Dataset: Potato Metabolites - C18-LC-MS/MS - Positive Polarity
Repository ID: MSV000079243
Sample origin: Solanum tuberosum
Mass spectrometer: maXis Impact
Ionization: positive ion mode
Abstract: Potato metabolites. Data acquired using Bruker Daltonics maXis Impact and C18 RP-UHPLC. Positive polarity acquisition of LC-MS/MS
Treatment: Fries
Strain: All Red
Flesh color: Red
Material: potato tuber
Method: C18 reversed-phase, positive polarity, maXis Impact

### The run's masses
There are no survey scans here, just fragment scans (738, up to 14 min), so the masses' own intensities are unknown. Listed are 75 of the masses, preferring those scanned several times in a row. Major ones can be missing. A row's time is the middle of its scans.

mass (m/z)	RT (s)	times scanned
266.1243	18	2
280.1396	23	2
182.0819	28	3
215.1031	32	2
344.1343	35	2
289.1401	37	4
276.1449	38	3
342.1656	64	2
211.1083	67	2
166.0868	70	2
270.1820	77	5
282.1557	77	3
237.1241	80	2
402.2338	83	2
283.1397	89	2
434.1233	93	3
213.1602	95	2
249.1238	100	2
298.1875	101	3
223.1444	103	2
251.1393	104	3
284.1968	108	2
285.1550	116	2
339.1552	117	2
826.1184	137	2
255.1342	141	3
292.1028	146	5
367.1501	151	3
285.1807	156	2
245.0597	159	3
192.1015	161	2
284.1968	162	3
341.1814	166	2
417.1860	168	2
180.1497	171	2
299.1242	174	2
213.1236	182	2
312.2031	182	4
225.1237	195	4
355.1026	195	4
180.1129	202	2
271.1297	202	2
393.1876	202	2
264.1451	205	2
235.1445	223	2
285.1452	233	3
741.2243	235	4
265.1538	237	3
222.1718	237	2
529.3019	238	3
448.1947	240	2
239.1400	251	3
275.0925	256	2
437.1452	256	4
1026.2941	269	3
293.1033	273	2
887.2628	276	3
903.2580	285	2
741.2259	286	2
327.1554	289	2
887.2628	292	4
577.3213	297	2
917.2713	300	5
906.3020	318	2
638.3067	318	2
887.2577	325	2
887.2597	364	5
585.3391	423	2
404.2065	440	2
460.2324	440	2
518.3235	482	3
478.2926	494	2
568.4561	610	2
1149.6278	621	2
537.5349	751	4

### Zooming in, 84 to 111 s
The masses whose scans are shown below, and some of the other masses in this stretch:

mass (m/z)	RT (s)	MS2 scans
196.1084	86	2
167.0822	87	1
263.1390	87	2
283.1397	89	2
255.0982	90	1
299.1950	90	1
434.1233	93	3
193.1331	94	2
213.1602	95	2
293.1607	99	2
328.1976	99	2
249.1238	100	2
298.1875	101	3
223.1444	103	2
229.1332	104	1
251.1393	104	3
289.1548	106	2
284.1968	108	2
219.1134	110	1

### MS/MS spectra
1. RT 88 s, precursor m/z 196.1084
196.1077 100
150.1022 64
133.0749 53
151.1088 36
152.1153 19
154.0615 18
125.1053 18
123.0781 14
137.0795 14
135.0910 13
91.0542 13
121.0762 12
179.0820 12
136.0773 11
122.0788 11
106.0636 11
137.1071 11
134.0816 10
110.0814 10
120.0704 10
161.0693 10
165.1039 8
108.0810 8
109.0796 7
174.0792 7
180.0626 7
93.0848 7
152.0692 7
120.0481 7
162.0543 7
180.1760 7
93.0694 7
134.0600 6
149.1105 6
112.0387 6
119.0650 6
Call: Best ion formula, uncertain: C9H14N3O2+. This scan alone may not settle the call.

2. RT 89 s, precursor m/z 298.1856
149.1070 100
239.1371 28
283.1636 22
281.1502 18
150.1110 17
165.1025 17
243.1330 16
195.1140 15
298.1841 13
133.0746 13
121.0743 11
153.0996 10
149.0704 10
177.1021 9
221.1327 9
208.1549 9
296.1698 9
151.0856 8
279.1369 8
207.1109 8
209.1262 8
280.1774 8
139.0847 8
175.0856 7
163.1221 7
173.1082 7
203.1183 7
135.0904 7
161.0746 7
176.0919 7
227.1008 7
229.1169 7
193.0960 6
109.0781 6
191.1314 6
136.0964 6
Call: Fragments with one fitting formula: 149.1070 C9H13N2+, 136.0964 C5H14NO3+. Tentative formulas, best first: C13H24N5O3+, score 0.41. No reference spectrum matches.

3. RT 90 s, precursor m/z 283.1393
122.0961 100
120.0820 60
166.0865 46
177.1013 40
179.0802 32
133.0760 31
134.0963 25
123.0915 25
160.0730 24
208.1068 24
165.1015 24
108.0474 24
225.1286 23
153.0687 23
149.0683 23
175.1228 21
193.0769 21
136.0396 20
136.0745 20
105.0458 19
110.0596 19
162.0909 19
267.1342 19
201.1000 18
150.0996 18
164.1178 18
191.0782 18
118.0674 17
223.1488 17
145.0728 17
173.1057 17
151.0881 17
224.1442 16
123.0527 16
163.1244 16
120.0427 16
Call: C12H19N4O4+; most likely C12H18N4O4 as [M+H]+. No structure assigned. This scan alone may not settle the call. (p = 0.79).
Fragment ions:
m/z 105.0458 C6H5N2+
m/z 110.0596 C6H8NO+
m/z 122.0961 C8H12N+
m/z 123.0915 C7H11N2+
m/z 133.0760 C8H9N2+
m/z 134.0963 C9H12N+
m/z 136.0396 C7H6NO2+
m/z 145.0728 C4H9N4O2+
m/z 162.0909 C10H12NO+
m/z 164.1178 C9H14N3+
m/z 165.1015 C9H13N2O+
m/z 166.0865 C9H12NO2+
m/z 175.1228 C11H15N2+
m/z 177.1013 C10H13N2O+
m/z 179.0802 C9H11N2O2+
m/z 191.0782 C5H11N4O4+ (C7H8 lost)
m/z 208.1068 C10H14N3O2+ (C2H5NO2 lost)

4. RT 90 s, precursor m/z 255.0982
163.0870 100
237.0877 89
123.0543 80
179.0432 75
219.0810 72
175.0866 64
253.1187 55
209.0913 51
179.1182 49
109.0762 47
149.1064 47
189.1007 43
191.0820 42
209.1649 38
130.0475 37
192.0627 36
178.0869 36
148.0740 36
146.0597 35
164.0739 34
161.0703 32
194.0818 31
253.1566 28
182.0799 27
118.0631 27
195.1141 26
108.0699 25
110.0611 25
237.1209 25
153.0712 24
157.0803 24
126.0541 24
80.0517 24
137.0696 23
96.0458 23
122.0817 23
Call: Best ion formula, uncertain: C11H15N2O5+. (p = 0.65).
Fragment ions:
m/z 109.0762 C6H9N2+
m/z 110.0611 C6H8NO+
m/z 123.0543 C6H7N2O+
m/z 126.0541 C6H8NO2+
m/z 146.0597 C9H8NO+
m/z 149.1064 C9H13N2+
m/z 161.0703 C9H9N2O+ (C2H6O4 lost)
m/z 163.0870 C9H11N2O+ (C2H4O4 lost)
m/z 175.0866 C10H11N2O+ (CH4O4 lost)
m/z 178.0869 C10H12NO2+ (CH3NO3 lost)
m/z 182.0799 C9H12NO3+ (C2H3NO2 lost)
m/z 191.0820 C10H11N2O2+ (CH2O2 + H2O lost)
m/z 194.0818 C10H12NO3+ (CH3NO2 lost)
m/z 209.0913 C10H13N2O3+ (CH2O2 lost)
m/z 237.0877 C11H13N2O4+ (H2O lost)

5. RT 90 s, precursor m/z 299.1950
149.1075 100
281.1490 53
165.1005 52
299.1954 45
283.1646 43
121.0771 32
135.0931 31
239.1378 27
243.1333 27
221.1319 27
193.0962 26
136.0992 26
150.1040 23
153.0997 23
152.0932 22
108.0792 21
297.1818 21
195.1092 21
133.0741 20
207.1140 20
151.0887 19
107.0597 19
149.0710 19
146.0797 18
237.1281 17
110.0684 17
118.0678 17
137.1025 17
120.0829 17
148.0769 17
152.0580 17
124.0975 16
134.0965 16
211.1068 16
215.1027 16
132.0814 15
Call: Precursor loses C4H8 to 243.1333. Fragments with one fitting formula: 134.0965 C9H12N+. Formula: undetermined. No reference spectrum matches.

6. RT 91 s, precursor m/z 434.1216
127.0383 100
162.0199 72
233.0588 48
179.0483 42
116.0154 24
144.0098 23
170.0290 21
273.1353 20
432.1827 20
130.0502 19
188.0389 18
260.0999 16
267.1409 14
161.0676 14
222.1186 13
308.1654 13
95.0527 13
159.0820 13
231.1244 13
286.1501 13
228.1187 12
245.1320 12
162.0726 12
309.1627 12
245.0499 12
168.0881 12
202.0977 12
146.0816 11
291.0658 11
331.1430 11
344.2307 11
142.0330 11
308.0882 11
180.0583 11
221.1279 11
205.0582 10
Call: C16H24N3O9S+; most likely C16H23N3O9S as [M+H]+. No structure assigned. (p = 0.90). Likely class: Carboxylic acids and derivatives. This scan alone may not settle the call.
Fragment ions:
m/z 116.0154 C4H6NOS+
m/z 127.0383 C6H7O3+
m/z 130.0502 C5H8NO3+
m/z 142.0330 C6H8NOS+
m/z 146.0816 C6H12NO3+
m/z 168.0881 C8H12N2O2+•
m/z 170.0290 C3H8NO7+
m/z 180.0583 C8H10N3S+
m/z 202.0977 C11H12N3O+
m/z 221.1279 C12H17N2O2+
m/z 222.1186 C12H18N2S+•
m/z 228.1187 C6H18N3O6+
m/z 231.1244 C14H17NO2+•
m/z 245.1320 C11H21N2O2S+
m/z 260.0999 C10H16N2O6+•
m/z 267.1409 C15H23O2S+
m/z 291.0658 C10H15N2O6S+
m/z 308.0882 C13H14N3O6+

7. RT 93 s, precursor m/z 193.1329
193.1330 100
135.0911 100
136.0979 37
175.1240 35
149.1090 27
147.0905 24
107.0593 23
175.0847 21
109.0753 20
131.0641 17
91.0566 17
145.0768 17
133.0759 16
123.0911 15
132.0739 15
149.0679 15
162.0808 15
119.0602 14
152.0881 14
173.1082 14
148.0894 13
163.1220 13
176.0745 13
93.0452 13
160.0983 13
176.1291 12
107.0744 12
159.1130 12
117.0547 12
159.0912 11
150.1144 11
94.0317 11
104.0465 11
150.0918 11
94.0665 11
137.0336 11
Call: C11H17N2O+; most likely C11H16N2O as [M+H]+. No structure assigned. (p = 0.84).
Fragment ions:
m/z 93.0452 C5H5N2+
m/z 107.0593 C6H7N2+ (C5H10O lost)
m/z 109.0753 C6H9N2+ (C5H8O lost)
m/z 119.0602 C7H7N2+ (C4H10O lost)
m/z 123.0911 C7H11N2+ (C4H6O lost)
m/z 133.0759 C8H9N2+ (C3H8O lost)
m/z 135.0911 C8H11N2+ (C3H6O lost)
m/z 145.0768 C9H9N2+
m/z 147.0905 C9H11N2+ (C2H6O lost)
m/z 148.0894 C10H12O+•
m/z 150.0918 C9H12NO+ (C2H5N lost)
m/z 159.0912 C10H11N2+
m/z 160.0983 C10H12N2+•
m/z 163.1220 C10H15N2+ (CH2O lost)
m/z 175.1240 C11H15N2+ (H2O lost)
m/z 193.1330 C11H17N2O+ (precursor)

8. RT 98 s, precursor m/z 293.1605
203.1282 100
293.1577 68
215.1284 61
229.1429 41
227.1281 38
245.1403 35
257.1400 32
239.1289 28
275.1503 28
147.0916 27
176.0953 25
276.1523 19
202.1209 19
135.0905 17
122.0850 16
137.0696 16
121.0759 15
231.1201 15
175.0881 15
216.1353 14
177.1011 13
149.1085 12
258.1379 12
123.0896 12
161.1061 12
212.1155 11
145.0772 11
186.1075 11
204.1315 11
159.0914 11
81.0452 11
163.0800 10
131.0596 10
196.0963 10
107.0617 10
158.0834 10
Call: Precursor loses H2O to 275.1503, 2 H2O to 257.1400, 3 H2O to 239.1289, CH2O2 + H2O to 229.1429. Tentative formulas, best first: C13H25O7+, score 0.62; C14H21N4O3+, score 0.36. The first would be C13H24O7 as [M+H]+. Under C13H25O7+: fragment formulas: 275.1503 C13H23O6+, 257.1400 C13H21O5+, 239.1289 C13H19O4+, 229.1429 C12H21O4+, 227.1281 C12H19O4+, 215.1284 C11H19O4+, 203.1282 C10H19O4+. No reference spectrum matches.

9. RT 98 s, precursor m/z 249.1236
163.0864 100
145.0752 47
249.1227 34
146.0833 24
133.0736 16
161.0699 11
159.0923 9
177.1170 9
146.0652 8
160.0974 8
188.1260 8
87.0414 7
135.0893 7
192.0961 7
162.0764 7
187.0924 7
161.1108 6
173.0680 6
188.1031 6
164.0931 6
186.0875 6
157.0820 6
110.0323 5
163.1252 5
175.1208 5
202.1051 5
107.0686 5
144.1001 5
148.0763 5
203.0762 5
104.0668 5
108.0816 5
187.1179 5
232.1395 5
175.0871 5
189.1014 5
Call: C13H17N2O3+; most likely C13H16N2O3 as [M+H]+. No structure assigned. (p = 0.81).
Fragment ions:
m/z 108.0816 C7H10N+
m/z 145.0752 C9H9N2+
m/z 146.0833 C9H10N2+•
m/z 148.0763 C9H10NO+
m/z 159.0923 C10H11N2+ (C3H6O3 lost)
m/z 160.0974 C7H14NO3+ (C6H3N lost)
m/z 161.0699 C9H9N2O+ (C4H8O2 lost)
m/z 163.0864 C9H11N2O+ (C4H6O2 lost)
m/z 175.0871 C10H11N2O+ (C3H6O2 lost)
m/z 189.1014 C11H13N2O+ (C2H4O2 lost)
m/z 249.1227 C13H17N2O3+ (precursor)

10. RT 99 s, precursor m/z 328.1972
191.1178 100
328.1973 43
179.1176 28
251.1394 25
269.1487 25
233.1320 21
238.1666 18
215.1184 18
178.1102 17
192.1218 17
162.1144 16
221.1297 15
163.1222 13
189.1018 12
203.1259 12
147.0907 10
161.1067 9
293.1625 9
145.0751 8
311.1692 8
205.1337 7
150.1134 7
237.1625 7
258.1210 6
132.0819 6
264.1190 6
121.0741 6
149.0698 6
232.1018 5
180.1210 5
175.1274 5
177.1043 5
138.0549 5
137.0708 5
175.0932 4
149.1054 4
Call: Tentative formulas, best first: C14H26N5O4+, score 0.61. The first would be C14H25N5O4 as [M+H]+. Under C14H26N5O4+: fragments: 311.1692 C14H23N4O4+, 293.1625 C14H21N4O3+, 269.1487 C13H21N2O4+, 258.1210 C9H16N5O4+, 251.1394 C13H19N2O3+, 238.1666 C11H20N5O+, 221.1297 C12H17N2O2+, 215.1184 C13H15N2O+, 205.1337 C12H17N2O+, 191.1178 C11H15N2O+, 189.1018 C11H13N2O+, 179.1176 C10H15N2O+, 163.1222 C10H15N2+, 161.1067 C10H13N2+, 150.1134 C6H16NO3+, 147.0907 C9H11N2+, 145.0751 C9H9N2+, 138.0549 C7H8NO2+, 137.0708 C7H9N2O+, 132.0819 C9H10N+. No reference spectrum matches.

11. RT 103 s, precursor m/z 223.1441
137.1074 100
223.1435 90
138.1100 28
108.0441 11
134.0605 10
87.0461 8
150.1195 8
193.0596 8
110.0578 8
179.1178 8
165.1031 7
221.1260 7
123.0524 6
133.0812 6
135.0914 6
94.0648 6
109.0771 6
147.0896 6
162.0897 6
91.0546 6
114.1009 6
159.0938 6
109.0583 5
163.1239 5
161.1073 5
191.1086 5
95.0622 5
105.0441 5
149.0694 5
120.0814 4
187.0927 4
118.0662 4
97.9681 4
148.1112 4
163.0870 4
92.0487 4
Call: Best ion formula, uncertain: C12H19N2O2+. (p = 0.84).
Fragment ions:
m/z 91.0546 C7H7+
m/z 92.0487 C6H6N+
m/z 94.0648 C6H8N+
m/z 105.0441 C6H5N2+
m/z 108.0441 C6H6NO+
m/z 109.0771 C6H9N2+
m/z 118.0662 C8H8N+
m/z 120.0814 C8H10N+
m/z 134.0605 C8H8NO+ (C4H11NO lost)
m/z 135.0914 C8H11N2+ (C4H8O2 lost)
m/z 137.1074 C8H13N2+ (C4H6O2 lost)
m/z 148.1112 C10H14N+ (C2H5NO2 lost)
m/z 161.1073 C10H13N2+ (C2H6O2 lost)
m/z 163.0870 C9H11N2O+ (C3H8O lost)
m/z 163.1239 C10H15N2+ (C2H4O2 lost)
m/z 165.1031 C9H13N2O+ (C3H6O lost)
m/z 179.1178 C10H15N2O+ (C2H4O lost)
m/z 223.1435 C12H19N2O2+ (precursor)

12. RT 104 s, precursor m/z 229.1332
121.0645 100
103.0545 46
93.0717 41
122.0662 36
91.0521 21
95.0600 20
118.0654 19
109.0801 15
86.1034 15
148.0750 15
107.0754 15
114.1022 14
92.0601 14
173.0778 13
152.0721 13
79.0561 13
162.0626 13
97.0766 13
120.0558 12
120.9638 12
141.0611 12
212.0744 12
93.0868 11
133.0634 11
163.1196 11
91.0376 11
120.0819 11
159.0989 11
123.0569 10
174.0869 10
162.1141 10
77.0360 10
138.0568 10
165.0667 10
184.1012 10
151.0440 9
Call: C14H17N2O+; most likely C14H16N2O as [M+H]+. No structure assigned. Much of the strong signal is not assigned to this ion.

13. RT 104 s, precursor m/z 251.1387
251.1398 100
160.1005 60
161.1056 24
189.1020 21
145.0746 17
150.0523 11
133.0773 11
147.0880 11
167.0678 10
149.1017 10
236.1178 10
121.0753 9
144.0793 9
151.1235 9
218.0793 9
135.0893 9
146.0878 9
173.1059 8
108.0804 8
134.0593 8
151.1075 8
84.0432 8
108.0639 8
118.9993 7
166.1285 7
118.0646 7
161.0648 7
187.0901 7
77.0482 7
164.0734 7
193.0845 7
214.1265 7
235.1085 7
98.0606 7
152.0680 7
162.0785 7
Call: Best ion formula, uncertain: C13H19N2O3+. (p = 0.60).
Fragment ions:
m/z 84.0432 C4H6NO+
m/z 98.0606 C5H8NO+
m/z 108.0804 C7H10N+
m/z 118.0646 C8H8N+
m/z 121.0753 C7H9N2+
m/z 134.0593 C8H8NO+
m/z 151.1075 C5H15N2O3+
m/z 151.1235 C9H15N2+
m/z 160.1005 C10H12N2+•
m/z 162.0785 C9H10N2O+•
m/z 173.1059 C11H13N2+ (C2H6O3 lost)
m/z 189.1020 C11H13N2O+ (C2H6O2 lost)
m/z 193.0845 C11H13O3+ (C2H6N2 lost)
m/z 235.1085 C12H15N2O3+ (CH4 lost)
m/z 251.1398 C13H19N2O3+ (precursor)

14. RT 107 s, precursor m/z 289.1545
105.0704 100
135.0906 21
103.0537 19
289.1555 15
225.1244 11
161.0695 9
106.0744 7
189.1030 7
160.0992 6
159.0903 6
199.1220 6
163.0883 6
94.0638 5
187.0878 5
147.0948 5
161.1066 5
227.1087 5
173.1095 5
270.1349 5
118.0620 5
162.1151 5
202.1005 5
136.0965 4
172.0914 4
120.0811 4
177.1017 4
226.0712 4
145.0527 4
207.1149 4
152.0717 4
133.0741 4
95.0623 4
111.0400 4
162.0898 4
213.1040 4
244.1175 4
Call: C16H21N2O3+; most likely C16H20N2O3 as [M+H]+. No structure assigned. (p = 0.84).
Fragment ions:
m/z 103.0537 C8H7+
m/z 105.0704 C8H9+
m/z 120.0811 C8H10N+
m/z 135.0906 C8H11N2+
m/z 159.0903 C10H11N2+
m/z 161.1066 C10H13N2+
m/z 177.1017 C10H13N2O+
m/z 187.0878 C11H11N2O+
m/z 189.1030 C11H13N2O+
m/z 199.1220 C13H15N2+ (C3H6O3 lost)
m/z 225.1244 C11H17N2O3+ (C5H4 lost)
m/z 289.1555 C16H21N2O3+ (precursor)

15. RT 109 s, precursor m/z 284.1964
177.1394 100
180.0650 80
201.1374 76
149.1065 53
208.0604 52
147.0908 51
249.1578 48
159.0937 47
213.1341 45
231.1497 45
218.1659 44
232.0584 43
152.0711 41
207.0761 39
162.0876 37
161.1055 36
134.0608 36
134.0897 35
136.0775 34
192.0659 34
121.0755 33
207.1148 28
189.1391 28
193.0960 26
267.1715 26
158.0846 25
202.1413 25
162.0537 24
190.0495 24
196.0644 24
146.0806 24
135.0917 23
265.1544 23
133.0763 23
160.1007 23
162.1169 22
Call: Composition C14H26N3O3+; not identified further. This scan alone may not settle the call.

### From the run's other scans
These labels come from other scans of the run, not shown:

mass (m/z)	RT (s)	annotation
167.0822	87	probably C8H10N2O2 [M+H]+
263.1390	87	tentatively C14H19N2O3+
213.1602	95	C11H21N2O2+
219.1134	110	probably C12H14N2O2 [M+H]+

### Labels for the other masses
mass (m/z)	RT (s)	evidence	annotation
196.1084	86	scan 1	tentatively C9H14N3O2+
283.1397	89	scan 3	probably C12H18N4O4 [M+H]+
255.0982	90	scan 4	tentatively C11H15N2O5+
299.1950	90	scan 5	unassigned
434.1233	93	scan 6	probably C16H23N3O9S [M+H]+
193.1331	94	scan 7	probably C11H16N2O [M+H]+
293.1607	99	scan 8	unassigned
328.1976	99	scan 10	unassigned
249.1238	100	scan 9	probably C13H16N2O3 [M+H]+
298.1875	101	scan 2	unassigned
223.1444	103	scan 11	tentatively C12H19N2O2+
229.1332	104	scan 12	probably C14H16N2O [M+H]+ (the spectrum may be mixed)
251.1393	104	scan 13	tentatively C13H19N2O3+
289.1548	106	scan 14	probably C16H20N2O3 [M+H]+
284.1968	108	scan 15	probably C14H26N3O3+